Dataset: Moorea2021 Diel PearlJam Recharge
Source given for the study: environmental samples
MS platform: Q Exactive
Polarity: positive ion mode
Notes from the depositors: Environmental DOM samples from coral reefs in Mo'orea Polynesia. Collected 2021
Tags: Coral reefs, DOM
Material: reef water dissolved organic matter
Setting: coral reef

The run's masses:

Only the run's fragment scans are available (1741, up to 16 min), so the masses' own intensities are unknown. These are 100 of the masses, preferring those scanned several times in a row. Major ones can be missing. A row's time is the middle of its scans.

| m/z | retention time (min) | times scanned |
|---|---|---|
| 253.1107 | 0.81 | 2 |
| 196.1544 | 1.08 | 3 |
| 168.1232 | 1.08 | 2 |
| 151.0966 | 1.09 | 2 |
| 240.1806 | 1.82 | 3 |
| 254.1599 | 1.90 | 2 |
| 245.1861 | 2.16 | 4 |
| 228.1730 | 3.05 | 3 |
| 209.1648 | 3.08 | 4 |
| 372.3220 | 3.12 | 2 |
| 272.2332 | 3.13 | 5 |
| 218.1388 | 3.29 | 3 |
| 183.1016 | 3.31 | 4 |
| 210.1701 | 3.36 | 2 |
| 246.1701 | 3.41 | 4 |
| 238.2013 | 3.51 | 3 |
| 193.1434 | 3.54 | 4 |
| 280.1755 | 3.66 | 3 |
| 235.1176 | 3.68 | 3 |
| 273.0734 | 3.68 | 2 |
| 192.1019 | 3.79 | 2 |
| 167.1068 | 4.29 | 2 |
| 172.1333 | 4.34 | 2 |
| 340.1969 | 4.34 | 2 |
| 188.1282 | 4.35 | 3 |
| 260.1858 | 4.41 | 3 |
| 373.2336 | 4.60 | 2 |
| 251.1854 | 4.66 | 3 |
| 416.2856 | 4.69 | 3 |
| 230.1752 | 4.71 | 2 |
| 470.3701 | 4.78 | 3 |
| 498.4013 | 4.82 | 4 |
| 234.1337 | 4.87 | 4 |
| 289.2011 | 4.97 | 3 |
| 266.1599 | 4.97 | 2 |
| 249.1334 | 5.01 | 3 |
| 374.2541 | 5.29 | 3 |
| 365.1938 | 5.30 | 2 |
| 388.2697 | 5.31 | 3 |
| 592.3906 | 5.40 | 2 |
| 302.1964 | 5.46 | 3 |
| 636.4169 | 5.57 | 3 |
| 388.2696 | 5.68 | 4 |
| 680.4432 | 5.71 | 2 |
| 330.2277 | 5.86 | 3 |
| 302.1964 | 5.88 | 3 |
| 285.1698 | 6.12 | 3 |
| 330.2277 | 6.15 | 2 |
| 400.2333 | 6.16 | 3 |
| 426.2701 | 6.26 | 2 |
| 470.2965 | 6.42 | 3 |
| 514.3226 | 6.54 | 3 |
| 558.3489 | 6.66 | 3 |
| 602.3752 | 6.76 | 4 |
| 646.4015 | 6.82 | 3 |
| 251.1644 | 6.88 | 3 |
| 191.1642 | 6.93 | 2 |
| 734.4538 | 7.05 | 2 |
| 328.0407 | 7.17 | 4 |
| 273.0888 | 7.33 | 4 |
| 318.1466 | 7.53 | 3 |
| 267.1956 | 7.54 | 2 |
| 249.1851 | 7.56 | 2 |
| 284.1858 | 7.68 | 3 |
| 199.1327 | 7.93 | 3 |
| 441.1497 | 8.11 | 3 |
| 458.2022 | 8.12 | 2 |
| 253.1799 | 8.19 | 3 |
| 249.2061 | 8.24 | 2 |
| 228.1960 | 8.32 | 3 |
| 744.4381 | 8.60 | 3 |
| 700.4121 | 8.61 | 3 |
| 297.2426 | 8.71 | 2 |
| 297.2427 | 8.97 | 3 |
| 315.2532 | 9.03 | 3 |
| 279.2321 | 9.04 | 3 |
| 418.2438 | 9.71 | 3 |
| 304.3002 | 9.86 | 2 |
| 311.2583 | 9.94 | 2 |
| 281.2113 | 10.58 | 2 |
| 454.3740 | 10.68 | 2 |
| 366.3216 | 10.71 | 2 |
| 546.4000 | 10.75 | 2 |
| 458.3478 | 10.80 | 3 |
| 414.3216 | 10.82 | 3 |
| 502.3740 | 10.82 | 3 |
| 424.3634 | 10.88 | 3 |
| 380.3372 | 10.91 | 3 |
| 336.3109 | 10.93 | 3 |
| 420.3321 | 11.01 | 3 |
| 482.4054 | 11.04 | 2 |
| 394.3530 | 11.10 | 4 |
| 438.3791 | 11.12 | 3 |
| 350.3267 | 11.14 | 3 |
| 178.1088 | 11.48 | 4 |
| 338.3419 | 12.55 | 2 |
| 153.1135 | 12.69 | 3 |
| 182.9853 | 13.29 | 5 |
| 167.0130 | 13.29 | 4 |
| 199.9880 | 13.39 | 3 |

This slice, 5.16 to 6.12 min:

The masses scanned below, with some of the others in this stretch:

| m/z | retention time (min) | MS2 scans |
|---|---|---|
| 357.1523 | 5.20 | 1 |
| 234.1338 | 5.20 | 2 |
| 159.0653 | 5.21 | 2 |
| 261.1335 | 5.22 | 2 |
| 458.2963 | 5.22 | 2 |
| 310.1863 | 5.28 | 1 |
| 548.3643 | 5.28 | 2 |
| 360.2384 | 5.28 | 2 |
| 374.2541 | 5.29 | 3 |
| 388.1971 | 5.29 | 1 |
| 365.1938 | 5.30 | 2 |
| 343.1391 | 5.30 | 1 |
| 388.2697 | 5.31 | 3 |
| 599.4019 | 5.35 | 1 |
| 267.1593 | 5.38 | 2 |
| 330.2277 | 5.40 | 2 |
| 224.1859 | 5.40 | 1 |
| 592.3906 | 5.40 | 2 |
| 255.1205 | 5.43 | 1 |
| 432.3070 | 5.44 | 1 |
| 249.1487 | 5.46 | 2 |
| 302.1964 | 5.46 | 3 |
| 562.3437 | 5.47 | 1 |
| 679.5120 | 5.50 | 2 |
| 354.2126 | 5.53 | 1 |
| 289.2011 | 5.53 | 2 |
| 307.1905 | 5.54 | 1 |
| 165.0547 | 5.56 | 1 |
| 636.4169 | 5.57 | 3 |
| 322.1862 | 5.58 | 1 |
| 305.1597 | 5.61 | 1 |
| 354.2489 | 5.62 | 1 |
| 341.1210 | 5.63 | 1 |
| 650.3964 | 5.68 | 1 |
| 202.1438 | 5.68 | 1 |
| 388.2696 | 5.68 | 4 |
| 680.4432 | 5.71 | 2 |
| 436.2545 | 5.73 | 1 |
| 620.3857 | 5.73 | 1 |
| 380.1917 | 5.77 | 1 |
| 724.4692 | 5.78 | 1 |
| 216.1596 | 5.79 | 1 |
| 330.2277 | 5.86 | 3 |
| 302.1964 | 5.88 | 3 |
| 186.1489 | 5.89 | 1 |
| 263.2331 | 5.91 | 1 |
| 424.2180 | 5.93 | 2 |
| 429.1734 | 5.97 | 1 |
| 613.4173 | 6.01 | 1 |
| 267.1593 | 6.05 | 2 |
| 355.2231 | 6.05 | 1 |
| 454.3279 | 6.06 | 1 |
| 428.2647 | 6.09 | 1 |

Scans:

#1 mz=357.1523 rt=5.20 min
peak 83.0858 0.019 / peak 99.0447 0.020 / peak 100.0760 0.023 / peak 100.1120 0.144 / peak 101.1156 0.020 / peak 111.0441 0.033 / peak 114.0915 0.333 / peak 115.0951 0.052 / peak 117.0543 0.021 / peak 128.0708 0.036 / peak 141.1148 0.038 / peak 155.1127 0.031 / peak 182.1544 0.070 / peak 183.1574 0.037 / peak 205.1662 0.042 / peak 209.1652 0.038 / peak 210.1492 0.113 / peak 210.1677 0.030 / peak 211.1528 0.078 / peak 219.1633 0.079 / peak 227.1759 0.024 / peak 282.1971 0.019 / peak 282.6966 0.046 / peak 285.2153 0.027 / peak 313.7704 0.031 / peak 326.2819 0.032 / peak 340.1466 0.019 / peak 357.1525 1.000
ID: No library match. No confident formula. Low-mass fragments fit 128.0708 C6H10NO2+, 117.0543 C5H9O3+, 114.0915 C6H12NO+, 111.0441 C6H7O2+, 100.1120 C6H14N+, 100.0760 C5H10NO+, 99.0447 C5H7O2+, 83.0858 C6H11+.

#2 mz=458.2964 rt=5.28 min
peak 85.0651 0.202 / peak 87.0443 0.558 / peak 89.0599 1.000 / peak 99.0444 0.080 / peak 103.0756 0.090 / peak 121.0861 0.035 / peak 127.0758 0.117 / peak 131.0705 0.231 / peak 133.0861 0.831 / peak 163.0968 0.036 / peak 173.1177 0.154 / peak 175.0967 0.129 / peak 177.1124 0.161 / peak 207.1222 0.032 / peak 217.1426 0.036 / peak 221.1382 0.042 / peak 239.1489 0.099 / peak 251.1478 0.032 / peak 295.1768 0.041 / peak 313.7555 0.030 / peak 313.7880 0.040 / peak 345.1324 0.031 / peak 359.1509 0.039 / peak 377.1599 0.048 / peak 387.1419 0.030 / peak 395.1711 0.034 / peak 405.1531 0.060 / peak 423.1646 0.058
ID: C20H44NO10+; most likely C20H40O10 as [M+NH4]+. No structure assigned. Estimated probability 0.96.
Peak assignments:
- m/z 85.0651 C5H9O+
- m/z 87.0443 C4H7O2+
- m/z 89.0599 C4H9O2+
- m/z 99.0444 C5H7O2+
- m/z 103.0756 C5H11O2+
- m/z 127.0758 C7H11O2+
- m/z 131.0705 C6H11O3+
- m/z 133.0861 C6H13O3+
- m/z 173.1177 C9H17O3+
- m/z 175.0967 C8H15O4+
- m/z 177.1124 C8H17O4+
- m/z 221.1382 C10H21O5+
- m/z 239.1489 C10H23O6+

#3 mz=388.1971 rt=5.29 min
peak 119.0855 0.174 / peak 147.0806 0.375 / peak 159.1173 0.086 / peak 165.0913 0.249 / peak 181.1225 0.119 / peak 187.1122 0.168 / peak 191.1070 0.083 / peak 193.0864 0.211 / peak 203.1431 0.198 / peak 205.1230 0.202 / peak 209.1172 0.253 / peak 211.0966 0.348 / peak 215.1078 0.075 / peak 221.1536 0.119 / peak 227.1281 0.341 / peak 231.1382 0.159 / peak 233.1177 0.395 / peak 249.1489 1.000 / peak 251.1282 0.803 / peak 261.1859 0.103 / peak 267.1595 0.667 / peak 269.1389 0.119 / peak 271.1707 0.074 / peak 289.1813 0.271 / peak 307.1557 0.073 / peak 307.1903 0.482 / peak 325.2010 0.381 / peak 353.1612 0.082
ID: C18H30NO8+; most likely C18H26O8 as [M+NH4]+. No structure assigned. Estimated probability 0.92.
Peak assignments:
- m/z 119.0855 C9H11+
- m/z 147.0806 C10H11O+
- m/z 159.1173 C12H15+
- m/z 165.0913 C10H13O2+
- m/z 181.1225 C11H17O2+
- m/z 187.1122 C13H15O+
- m/z 191.1070 C12H15O2+
- m/z 193.0864 C11H13O3+
- m/z 203.1431 C14H19O+
- m/z 205.1230 C13H17O2+
- m/z 209.1172 C12H17O3+
- m/z 211.0966 C11H15O4+
- m/z 221.1536 C14H21O2+
- m/z 227.1281 C12H19O4+
- m/z 231.1382 C15H19O2+
- m/z 249.1489 C15H21O3+
- m/z 251.1282 C14H19O4+
- m/z 261.1859 C17H25O2+
- m/z 267.1595 C15H23O4+
- m/z 269.1389 C14H21O5+
- m/z 353.1612 C18H25O7+ loss of H2O + NH3

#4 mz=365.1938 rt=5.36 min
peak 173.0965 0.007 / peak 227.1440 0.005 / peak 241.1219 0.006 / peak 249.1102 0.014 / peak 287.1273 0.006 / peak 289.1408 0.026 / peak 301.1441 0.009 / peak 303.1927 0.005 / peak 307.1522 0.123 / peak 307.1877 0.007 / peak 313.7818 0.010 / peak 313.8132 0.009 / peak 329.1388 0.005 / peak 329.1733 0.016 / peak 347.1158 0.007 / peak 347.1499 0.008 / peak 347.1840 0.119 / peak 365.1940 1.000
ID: C18H30NaO6+; most likely C18H30O6 as [M+Na]+. No structure assigned. Estimated probability 0.96.
Peak assignments:
- m/z 173.0965 C12H13O+
- m/z 227.1440 C16H19O+
- m/z 241.1219 C16H17O2+
- m/z 249.1102 C12H18NaO4+
- m/z 289.1408 C15H22NaO4+ loss of C3H8O2
- m/z 303.1927 C17H28NaO3+ loss of CH2O3
- m/z 307.1522 C15H24NaO5+ loss of C3H6O
- m/z 307.1877 C16H28NaO4+ loss of C2H2O2
- m/z 347.1840 C18H28NaO5+ loss of H2O
- m/z 365.1940 C18H30NaO6+ (precursor)
Candidates for C18H30O6 [M+Na]+, with the chance of each:
- 0.06 2,3-Dinor-TXB2 (LMFA03030003), CCCCCC(O)C=CC1OC(O)CC(O)C1CC=CCC(=O)O
- 0.05 2,3-Dinor-6-keto-prostaglandin F1 a, CCCCCC(O)C=CC1C(O)CC(O)C1CC(=O)CCC(=O)O
- 0.89 something else

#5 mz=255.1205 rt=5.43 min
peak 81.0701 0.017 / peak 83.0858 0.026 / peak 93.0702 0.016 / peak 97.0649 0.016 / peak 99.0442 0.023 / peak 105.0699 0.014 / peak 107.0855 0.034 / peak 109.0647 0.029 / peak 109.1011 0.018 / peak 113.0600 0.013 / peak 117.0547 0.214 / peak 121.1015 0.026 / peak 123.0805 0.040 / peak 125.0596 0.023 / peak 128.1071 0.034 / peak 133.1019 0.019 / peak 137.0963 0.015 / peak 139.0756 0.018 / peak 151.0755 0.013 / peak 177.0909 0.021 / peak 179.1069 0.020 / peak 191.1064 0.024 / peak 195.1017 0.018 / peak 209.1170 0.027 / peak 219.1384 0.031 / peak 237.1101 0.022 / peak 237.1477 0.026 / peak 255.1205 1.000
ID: C11H20NaO5+; most likely C11H20O5 as [M+Na]+. No structure assigned. This ion alone may not settle the call. Estimated probability 0.90.
Peak assignments:
- m/z 81.0701 C6H9+
- m/z 83.0858 C6H11+
- m/z 93.0702 C7H9+
- m/z 97.0649 C6H9O+
- m/z 99.0442 C5H7O2+
- m/z 105.0699 C8H9+
- m/z 107.0855 C8H11+
- m/z 109.0647 C7H9O+
- m/z 109.1011 C8H13+
- m/z 113.0600 C6H9O2+
- m/z 117.0547 C5H9O3+
- m/z 121.1015 C9H13+
- m/z 123.0805 C8H11O+
- m/z 125.0596 C7H9O2+
- m/z 133.1019 C10H13+
- m/z 137.0963 C9H13O+
- m/z 139.0756 C8H11O2+
- m/z 151.0755 C9H11O2+
- m/z 177.0909 C11H13O2+
- m/z 179.1069 C11H15O2+
- m/z 195.1017 C11H15O3+
- m/z 237.1101 C11H18NaO4+ loss of H2O
- m/z 255.1205 C11H20NaO5+ (precursor)

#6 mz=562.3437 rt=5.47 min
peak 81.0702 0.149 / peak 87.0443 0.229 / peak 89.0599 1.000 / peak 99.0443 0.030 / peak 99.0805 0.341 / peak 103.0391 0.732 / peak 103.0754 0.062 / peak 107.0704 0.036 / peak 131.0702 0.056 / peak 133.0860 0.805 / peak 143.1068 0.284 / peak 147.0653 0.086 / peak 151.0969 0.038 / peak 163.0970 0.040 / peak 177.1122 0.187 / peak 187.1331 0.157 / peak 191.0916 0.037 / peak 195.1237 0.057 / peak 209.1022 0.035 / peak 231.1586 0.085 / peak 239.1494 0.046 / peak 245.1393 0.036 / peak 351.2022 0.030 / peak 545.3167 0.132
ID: C24H52NO13+; most likely C24H48O13 as [M+NH4]+. No structure assigned. Estimated probability 1.00.
Peak assignments:
- m/z 81.0702 C6H9+
- m/z 87.0443 C4H7O2+
- m/z 89.0599 C4H9O2+
- m/z 99.0805 C6H11O+
- m/z 103.0391 C4H7O3+
- m/z 103.0754 C5H11O2+
- m/z 131.0702 C6H11O3+
- m/z 133.0860 C6H13O3+
- m/z 143.1068 C8H15O2+
- m/z 147.0653 C6H11O4+
- m/z 163.0970 C7H15O4+
- m/z 177.1122 C8H17O4+
- m/z 187.1331 C10H19O3+
- m/z 195.1237 C8H19O5+
- m/z 231.1586 C12H23O4+
- m/z 239.1494 C10H23O6+
- m/z 545.3167 C24H49O13+ loss of NH3

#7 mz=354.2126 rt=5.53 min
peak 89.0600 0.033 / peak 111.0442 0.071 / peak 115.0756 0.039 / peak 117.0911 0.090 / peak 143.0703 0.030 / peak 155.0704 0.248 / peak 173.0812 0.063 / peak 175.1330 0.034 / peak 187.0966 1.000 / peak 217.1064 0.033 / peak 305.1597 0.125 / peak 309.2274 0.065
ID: C15H32NO8+; most likely C15H28O8 as [M+NH4]+. No structure assigned. Estimated probability 0.99.
Peak assignments:
- m/z 111.0442 C6H7O2+
- m/z 117.0911 C6H13O2+
- m/z 155.0704 C8H11O3+
- m/z 173.0812 C8H13O4+
- m/z 187.0966 C9H15O4+
- m/z 305.1597 C14H25O7+
Candidates for C15H28O8 [M+NH4]+, with the chance of each:
- 0.07 COC(=O)CCCCC(=O)OCCOCCOCCOCCO (in silico)
- 0.04 O=C(O)CCCCCC(=O)OCCOCCOCCOCCO (in silico)
- 0.89 something else

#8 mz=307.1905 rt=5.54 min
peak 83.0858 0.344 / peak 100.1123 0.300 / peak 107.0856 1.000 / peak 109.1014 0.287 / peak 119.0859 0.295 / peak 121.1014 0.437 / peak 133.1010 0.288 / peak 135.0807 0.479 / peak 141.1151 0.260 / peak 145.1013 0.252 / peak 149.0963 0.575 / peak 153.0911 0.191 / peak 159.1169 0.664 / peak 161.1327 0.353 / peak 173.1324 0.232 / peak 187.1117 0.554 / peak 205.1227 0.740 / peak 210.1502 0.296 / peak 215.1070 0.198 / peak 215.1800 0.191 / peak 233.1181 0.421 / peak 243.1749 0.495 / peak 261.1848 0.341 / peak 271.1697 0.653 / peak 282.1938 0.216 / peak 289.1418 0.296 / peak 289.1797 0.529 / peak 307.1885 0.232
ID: Ion formula C18H27O4+; adduct and structure open. Estimated probability 1.00.
Peak assignments:
- m/z 83.0858 C6H11+
- m/z 107.0856 C8H11+
- m/z 109.1014 C8H13+
- m/z 119.0859 C9H11+
- m/z 121.1014 C9H13+
- m/z 133.1010 C10H13+
- m/z 135.0807 C9H11O+
- m/z 145.1013 C11H13+
- m/z 149.0963 C10H13O+
- m/z 153.0911 C9H13O2+
- m/z 159.1169 C12H15+
- m/z 161.1327 C12H17+
- m/z 173.1324 C13H17+
- m/z 187.1117 C13H15O+
- m/z 205.1227 C13H17O2+
- m/z 215.1800 C16H23+ loss of C2H4O4
- m/z 233.1181 C14H17O3+ loss of C4H10O
- m/z 243.1749 C17H23O+ loss of CH2O2 + H2O
- m/z 261.1848 C17H25O2+ loss of CH2O2
- m/z 271.1697 C18H23O2+ loss of 2 H2O
- m/z 289.1797 C18H25O3+ loss of H2O
- m/z 307.1885 C18H27O4+ (precursor)

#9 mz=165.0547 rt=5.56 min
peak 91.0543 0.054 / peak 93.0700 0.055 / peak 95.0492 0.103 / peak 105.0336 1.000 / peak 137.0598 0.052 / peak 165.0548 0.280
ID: Ion formula C9H9O3+; adduct and structure open. Estimated probability 1.00.
Peak assignments:
- m/z 91.0543 C7H7+ loss of C2H2O3
- m/z 93.0700 C7H9+ loss of C2O3
- m/z 95.0492 C6H7O+ loss of C3H2O2
- m/z 105.0336 C7H5O+ loss of C2H4O2
- m/z 137.0598 C8H9O2+ loss of CO
- m/z 165.0548 C9H9O3+ (precursor)

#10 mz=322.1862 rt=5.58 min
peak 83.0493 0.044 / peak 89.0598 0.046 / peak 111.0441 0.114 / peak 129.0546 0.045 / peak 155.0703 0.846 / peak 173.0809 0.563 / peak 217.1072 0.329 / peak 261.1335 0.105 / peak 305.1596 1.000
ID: [M+NH4]+ of C14H24O7; best candidate, uncertain: 1,4,7,10,13-pentaoxacyclononadecane-14,19-dione, O=C1CCCCC(=O)OCCOCCOCCOCCO1. Estimated probability 0.53.
Peak assignments:
- m/z 83.0493 C5H7O+
- m/z 89.0598 C4H9O2+
- m/z 111.0441 C6H7O2+
- m/z 129.0546 C6H9O3+
- m/z 155.0703 C8H11O3+
- m/z 173.0809 C8H13O4+
- m/z 217.1072 C10H17O5+
- m/z 261.1335 C12H21O6+ loss of C2H7NO
- m/z 305.1596 C14H25O7+ loss of NH3
Candidates for C14H24O7 [M+NH4]+, with the chance of each:
- 0.53 1,4,7,10,13-pentaoxacyclononadecane-14,19-dione, O=C1CCCCC(=O)OCCOCCOCCOCCO1
- 0.47 something else

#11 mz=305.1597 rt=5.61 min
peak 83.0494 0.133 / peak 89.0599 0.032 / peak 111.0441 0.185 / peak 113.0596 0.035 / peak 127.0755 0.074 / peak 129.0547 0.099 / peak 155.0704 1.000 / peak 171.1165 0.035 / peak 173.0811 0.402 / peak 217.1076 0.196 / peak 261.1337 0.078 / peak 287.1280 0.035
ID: Comes out with scan 10, and the two masses fit one molecule, C14H24O7, as [M+NH4]+ there and [M+H]+ here. That would make the ion C14H25O7+.
Peak assignments:
- m/z 83.0494 C5H7O+
- m/z 111.0441 C6H7O2+
- m/z 127.0755 C7H11O2+
- m/z 129.0547 C6H9O3+
- m/z 155.0704 C8H11O3+
- m/z 173.0811 C8H13O4+
- m/z 217.1076 C10H17O5+ loss of C4H8O2
- m/z 261.1337 C12H21O6+ loss of C2H4O

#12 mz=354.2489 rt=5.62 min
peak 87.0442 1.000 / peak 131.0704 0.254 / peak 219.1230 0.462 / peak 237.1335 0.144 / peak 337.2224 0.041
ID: C16H36NO7+; most likely C16H32O7 as [M+NH4]+. No structure assigned. Estimated probability 0.99.
Peak assignments:
- m/z 87.0442 C4H7O2+
- m/z 131.0704 C6H11O3+
- m/z 237.1335 C10H21O6+
- m/z 337.2224 C16H33O7+ loss of NH3

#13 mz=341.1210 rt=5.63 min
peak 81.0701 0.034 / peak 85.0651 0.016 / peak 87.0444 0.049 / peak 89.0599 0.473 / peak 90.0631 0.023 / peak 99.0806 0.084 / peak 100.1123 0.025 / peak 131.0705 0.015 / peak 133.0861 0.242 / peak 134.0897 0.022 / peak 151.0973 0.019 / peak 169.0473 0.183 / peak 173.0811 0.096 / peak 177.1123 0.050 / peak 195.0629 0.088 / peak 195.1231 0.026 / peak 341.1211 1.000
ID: C14H22NaO8+; most likely C14H22O8 as [M+Na]+. No structure assigned. Estimated probability 0.97.
Peak assignments:
- m/z 81.0701 C6H9+
- m/z 87.0444 C4H7O2+
- m/z 89.0599 C4H9O2+
- m/z 99.0806 C6H11O+
- m/z 133.0861 C6H13O3+
- m/z 151.0973 C6H15O4+
- m/z 169.0473 C6H10NaO4+
- m/z 173.0811 C8H13O4+
- m/z 177.1123 C8H17O4+
- m/z 195.0629 C8H12NaO4+
- m/z 195.1231 C8H19O5+
- m/z 341.1211 C14H22NaO8+ (precursor)

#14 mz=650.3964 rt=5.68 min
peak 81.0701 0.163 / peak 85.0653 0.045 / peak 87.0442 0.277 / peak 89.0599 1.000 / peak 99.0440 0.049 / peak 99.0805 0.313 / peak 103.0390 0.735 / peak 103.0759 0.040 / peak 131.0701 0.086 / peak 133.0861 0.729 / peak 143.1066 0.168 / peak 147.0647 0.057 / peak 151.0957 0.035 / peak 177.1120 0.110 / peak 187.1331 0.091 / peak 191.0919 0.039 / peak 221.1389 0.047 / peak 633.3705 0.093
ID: C28H60NO15+; most likely C28H56O15 as [M+NH4]+. No structure assigned. Estimated probability 0.96.
Peak assignments:
- m/z 81.0701 C6H9+
- m/z 85.0653 C5H9O+
- m/z 87.0442 C4H7O2+
- m/z 89.0599 C4H9O2+
- m/z 99.0440 C5H7O2+
- m/z 99.0805 C6H11O+
- m/z 103.0390 C4H7O3+
- m/z 131.0701 C6H11O3+
- m/z 133.0861 C6H13O3+
- m/z 143.1066 C8H15O2+
- m/z 147.0647 C6H11O4+
- m/z 177.1120 C8H17O4+
- m/z 187.1331 C10H19O3+
- m/z 221.1389 C10H21O5+
- m/z 633.3705 C28H57O15+ loss of NH3

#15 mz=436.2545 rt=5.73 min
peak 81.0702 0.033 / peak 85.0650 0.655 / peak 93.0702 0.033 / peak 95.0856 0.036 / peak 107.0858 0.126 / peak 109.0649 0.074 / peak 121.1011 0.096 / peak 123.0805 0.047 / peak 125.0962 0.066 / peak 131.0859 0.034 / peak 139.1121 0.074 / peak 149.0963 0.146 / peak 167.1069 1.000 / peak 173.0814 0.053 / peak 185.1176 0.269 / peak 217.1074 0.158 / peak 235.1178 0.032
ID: C20H38NO9+; most likely C20H34O9 as [M+NH4]+. No structure assigned. Estimated probability 0.98.
Peak assignments:
- m/z 85.0650 C5H9O+
- m/z 107.0858 C8H11+
- m/z 109.0649 C7H9O+
- m/z 121.1011 C9H13+
- m/z 123.0805 C8H11O+
- m/z 125.0962 C8H13O+
- m/z 139.1121 C9H15O+
- m/z 149.0963 C10H13O+
- m/z 167.1069 C10H15O2+
- m/z 173.0814 C8H13O4+
- m/z 185.1176 C10H17O3+
- m/z 217.1074 C10H17O5+

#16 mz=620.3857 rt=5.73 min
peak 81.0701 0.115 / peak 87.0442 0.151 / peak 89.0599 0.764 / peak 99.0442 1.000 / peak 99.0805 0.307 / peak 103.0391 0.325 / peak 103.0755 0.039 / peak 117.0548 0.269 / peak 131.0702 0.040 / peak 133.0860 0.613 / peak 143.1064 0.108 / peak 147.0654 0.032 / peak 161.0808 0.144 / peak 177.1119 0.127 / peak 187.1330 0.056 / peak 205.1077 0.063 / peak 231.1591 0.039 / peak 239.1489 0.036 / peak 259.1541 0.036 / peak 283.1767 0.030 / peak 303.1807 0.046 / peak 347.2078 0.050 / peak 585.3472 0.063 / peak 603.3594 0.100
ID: C27H58NO14+; most likely C27H54O14 as [M+NH4]+. No structure assigned. Estimated probability 0.99.
Peak assignments:
- m/z 81.0701 C6H9+
- m/z 87.0442 C4H7O2+
- m/z 89.0599 C4H9O2+
- m/z 99.0442 C5H7O2+
- m/z 99.0805 C6H11O+
- m/z 103.0391 C4H7O3+
- m/z 117.0548 C5H9O3+
- m/z 133.0860 C6H13O3+
- m/z 143.1064 C8H15O2+
- m/z 161.0808 C7H13O4+
- m/z 177.1119 C8H17O4+
- m/z 187.1330 C10H19O3+
- m/z 205.1077 C9H17O5+
- m/z 303.1807 C15H27O6+
- m/z 585.3472 C27H53O13+ loss of H2O + NH3
- m/z 603.3594 C27H55O14+ loss of NH3

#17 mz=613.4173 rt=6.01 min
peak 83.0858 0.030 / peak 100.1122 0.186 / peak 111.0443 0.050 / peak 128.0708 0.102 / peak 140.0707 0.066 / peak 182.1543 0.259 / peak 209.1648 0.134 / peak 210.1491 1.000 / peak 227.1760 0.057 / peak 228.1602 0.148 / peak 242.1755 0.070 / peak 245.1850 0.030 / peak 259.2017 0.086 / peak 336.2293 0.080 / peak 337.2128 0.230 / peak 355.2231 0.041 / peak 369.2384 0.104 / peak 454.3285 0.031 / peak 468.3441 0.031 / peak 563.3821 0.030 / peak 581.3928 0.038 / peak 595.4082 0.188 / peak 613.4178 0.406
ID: C31H57N4O8+; most likely C31H56N4O8 as [M+H]+. No structure assigned. Estimated probability 0.91.
Peak assignments:
- m/z 100.1122 C6H14N+
- m/z 111.0443 C6H7O2+
- m/z 128.0708 C6H10NO2+
- m/z 140.0707 C7H10NO2+
- m/z 182.1543 C11H20NO+
- m/z 209.1648 C12H21N2O+
- m/z 210.1491 C12H20NO2+
- m/z 227.1760 C12H23N2O2+
- m/z 228.1602 C12H22NO3+
- m/z 242.1755 C13H24NO3+
- m/z 259.2017 C13H27N2O3+
- m/z 336.2293 C18H30N3O3+
- m/z 337.2128 C18H29N2O4+
- m/z 355.2231 C18H31N2O5+
- m/z 369.2384 C19H33N2O5+
- m/z 595.4082 C31H55N4O7+ loss of H2O
- m/z 613.4178 C31H57N4O8+ (precursor)

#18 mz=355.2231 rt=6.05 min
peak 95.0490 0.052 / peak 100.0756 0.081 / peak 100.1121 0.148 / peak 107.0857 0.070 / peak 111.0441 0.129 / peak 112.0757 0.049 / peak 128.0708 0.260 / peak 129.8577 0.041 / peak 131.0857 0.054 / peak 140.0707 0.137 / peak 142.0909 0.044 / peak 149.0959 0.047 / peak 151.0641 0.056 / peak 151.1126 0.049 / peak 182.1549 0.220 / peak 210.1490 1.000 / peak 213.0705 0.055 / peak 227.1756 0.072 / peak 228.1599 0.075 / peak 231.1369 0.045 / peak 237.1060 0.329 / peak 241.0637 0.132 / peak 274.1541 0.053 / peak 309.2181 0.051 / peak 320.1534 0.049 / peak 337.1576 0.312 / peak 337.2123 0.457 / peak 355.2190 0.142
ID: Ion formula C18H31N2O5+; adduct and structure open. Estimated probability 0.99.
Peak assignments:
- m/z 95.0490 C6H7O+
- m/z 100.0756 C5H10NO+
- m/z 100.1121 C6H14N+
- m/z 107.0857 C8H11+
- m/z 111.0441 C6H7O2+
- m/z 112.0757 C6H10NO+
- m/z 128.0708 C6H10NO2+
- m/z 131.0857 C10H11+
- m/z 140.0707 C7H10NO2+
- m/z 149.0959 C10H13O+
- m/z 151.1126 C10H15O+
- m/z 182.1549 C11H20NO+
- m/z 210.1490 C12H20NO2+
- m/z 227.1756 C12H23N2O2+
- m/z 228.1599 C12H22NO3+
- m/z 309.2181 C17H29N2O3+ loss of CH2O2
- m/z 337.2123 C18H29N2O4+ loss of H2O
- m/z 355.2190 C18H31N2O5+ (precursor)
Candidates for C18H32N2O6 [M+H-H2O]+, with the chance of each:
- 0.18 O=C(O)CCCCC(=O)NCCCCCCNC(=O)CCCCC(=O)O
- 0.82 something else

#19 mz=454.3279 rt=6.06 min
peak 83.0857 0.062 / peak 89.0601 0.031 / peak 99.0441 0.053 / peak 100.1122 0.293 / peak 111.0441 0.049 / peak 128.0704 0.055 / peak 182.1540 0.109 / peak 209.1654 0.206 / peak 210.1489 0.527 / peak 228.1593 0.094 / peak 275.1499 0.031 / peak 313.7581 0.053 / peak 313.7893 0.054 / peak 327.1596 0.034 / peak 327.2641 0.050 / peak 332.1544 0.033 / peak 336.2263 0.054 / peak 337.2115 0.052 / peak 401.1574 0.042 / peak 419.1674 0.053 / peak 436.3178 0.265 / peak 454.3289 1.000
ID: C24H44N3O5+; most likely C24H43N3O5 as [M+H]+. No structure assigned. Estimated probability 0.93.
Peak assignments:
- m/z 83.0857 C6H11+
- m/z 99.0441 C5H7O2+
- m/z 100.1122 C6H14N+
- m/z 111.0441 C6H7O2+
- m/z 128.0704 C6H10NO2+
- m/z 182.1540 C11H20NO+
- m/z 209.1654 C12H21N2O+
- m/z 210.1489 C12H20NO2+
- m/z 228.1593 C12H22NO3+
- m/z 327.2641 C18H35N2O3+
- m/z 337.2115 C18H29N2O4+
- m/z 436.3178 C24H42N3O4+ loss of H2O
- m/z 454.3289 C24H44N3O5+ (precursor)

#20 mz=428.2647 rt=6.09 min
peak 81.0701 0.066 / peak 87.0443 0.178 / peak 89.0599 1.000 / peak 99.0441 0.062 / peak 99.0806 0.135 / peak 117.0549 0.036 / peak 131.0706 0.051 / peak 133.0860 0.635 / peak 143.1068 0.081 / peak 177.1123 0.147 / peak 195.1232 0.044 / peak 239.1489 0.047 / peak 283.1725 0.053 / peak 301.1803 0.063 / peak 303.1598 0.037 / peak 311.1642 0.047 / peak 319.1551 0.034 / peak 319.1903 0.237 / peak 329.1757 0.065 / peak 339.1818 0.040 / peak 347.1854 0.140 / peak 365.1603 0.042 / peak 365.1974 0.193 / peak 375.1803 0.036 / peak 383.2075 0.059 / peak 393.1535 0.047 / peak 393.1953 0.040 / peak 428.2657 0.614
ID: C22H38NO7+; most likely C22H34O7 as [M+NH4]+. No structure assigned. Estimated probability 0.93.
Peak assignments:
- m/z 81.0701 C6H9+
- m/z 87.0443 C4H7O2+
- m/z 89.0599 C4H9O2+
- m/z 99.0441 C5H7O2+
- m/z 99.0806 C6H11O+
- m/z 131.0706 C6H11O3+
- m/z 133.0860 C6H13O3+
- m/z 143.1068 C8H15O2+
- m/z 177.1123 C8H17O4+
- m/z 195.1232 C8H19O5+
- m/z 239.1489 C10H23O6+
- m/z 301.1803 C19H25O3+
- m/z 311.1642 C20H23O3+
- m/z 319.1903 C19H27O4+
- m/z 329.1757 C20H25O4+
- m/z 347.1854 C20H27O5+
- m/z 365.1974 C20H29O6+
- m/z 383.2075 C20H31O7+ loss of C2H7N
- m/z 428.2657 C22H38NO7+ (precursor)

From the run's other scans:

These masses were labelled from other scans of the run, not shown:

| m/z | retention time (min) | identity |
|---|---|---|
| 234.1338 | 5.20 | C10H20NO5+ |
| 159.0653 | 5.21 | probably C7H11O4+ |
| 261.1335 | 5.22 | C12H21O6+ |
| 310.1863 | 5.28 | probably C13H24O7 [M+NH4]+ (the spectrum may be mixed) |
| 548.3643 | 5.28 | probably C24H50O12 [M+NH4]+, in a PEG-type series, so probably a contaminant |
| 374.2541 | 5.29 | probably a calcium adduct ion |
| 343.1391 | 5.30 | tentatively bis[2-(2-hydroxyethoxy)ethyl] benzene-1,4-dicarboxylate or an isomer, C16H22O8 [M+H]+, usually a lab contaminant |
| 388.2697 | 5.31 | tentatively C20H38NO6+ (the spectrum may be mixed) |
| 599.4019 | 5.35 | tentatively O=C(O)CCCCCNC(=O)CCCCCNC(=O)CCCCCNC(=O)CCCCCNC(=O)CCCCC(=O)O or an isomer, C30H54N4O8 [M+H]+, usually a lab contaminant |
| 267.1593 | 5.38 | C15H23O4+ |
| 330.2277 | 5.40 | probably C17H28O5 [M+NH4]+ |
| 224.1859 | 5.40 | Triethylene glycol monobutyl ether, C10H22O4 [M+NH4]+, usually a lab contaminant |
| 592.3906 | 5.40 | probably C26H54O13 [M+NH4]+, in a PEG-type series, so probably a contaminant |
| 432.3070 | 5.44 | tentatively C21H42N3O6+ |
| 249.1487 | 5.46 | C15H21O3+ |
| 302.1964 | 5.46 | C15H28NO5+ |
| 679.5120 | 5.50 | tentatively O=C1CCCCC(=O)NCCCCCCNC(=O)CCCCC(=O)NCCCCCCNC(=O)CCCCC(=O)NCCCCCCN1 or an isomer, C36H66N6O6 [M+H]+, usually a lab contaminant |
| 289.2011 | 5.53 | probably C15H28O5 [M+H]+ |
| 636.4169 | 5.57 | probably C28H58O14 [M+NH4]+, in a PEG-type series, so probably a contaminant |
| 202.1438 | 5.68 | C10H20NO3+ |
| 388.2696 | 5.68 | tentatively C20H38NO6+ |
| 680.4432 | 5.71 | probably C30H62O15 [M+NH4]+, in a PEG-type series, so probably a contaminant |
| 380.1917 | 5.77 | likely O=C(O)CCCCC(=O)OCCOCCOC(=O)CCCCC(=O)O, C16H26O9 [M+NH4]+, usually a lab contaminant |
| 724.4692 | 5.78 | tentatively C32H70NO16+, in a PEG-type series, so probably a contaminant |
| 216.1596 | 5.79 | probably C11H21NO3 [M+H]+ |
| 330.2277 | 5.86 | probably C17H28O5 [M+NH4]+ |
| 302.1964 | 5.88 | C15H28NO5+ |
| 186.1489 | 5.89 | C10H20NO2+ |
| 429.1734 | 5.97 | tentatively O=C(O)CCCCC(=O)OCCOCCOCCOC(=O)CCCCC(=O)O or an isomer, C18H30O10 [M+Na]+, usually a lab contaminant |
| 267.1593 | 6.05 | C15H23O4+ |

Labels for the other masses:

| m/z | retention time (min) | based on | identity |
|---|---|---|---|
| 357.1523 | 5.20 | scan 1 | unlabelled |
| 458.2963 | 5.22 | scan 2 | probably C20H40O10 [M+NH4]+ |
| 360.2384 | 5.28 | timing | probably [M+NH4]+ of the molecule that gives 365.1938 (C18H30O6) |
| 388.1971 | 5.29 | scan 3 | probably C18H26O8 [M+NH4]+ |
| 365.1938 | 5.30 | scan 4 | probably C18H30O6 [M+Na]+ |
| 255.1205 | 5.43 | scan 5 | probably C11H20O5 [M+Na]+ |
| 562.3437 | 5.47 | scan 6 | probably C24H48O13 [M+NH4]+, in a PEG-type series, so probably a contaminant |
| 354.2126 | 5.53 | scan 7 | probably C15H28O8 [M+NH4]+ |
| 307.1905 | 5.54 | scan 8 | C18H27O4+ |
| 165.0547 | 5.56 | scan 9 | C9H9O3+ |
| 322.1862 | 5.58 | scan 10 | tentatively 1,4,7,10,13-pentaoxacyclononadecane-14,19-dione, C14H24O7 [M+NH4]+, usually a lab contaminant |
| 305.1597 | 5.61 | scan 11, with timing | probably [M+H]+ of the molecule that gives 322.1862 (C14H24O7), usually a lab contaminant |
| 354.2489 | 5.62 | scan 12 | probably C16H32O7 [M+NH4]+ |
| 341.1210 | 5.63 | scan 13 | probably C14H22O8 [M+Na]+ |
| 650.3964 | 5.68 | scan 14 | probably C28H56O15 [M+NH4]+ |
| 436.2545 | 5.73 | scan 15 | probably C20H34O9 [M+NH4]+ |
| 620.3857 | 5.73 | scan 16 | probably C27H54O14 [M+NH4]+ |
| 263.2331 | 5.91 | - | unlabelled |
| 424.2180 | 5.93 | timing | probably [M+NH4]+ of the molecule that gives 429.1734 (tentatively O=C(O)CCCCC(=O)OCCOCCOCCOC(=O)CCCCC(=O)O or an isomer), usually a lab contaminant |
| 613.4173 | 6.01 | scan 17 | probably C31H56N4O8 [M+H]+ |
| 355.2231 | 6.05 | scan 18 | C18H31N2O5+ |
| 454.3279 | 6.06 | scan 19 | probably C24H43N3O5 [M+H]+ |
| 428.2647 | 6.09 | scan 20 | probably C22H34O7 [M+NH4]+ |

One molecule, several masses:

- At 5.30 min, 2 masses probably come from one molecule, C18H30O6: 365.1938 [M+Na]+ and 360.2384 [M+NH4]+.
- At 5.58 min, 2 masses probably come from one molecule, tentatively 1,4,7,10,13-pentaoxacyclononadecane-14,19-dione (C14H24O7), usually a lab contaminant: 322.1862 [M+NH4]+ and 305.1597 [M+H]+.
- At 5.97 min, 2 masses probably come from one molecule, tentatively O=C(O)CCCCC(=O)OCCOCCOCCOC(=O)CCCCC(=O)O or an isomer (C18H30O10), usually a lab contaminant: 429.1734 [M+Na]+ and 424.2180 [M+NH4]+.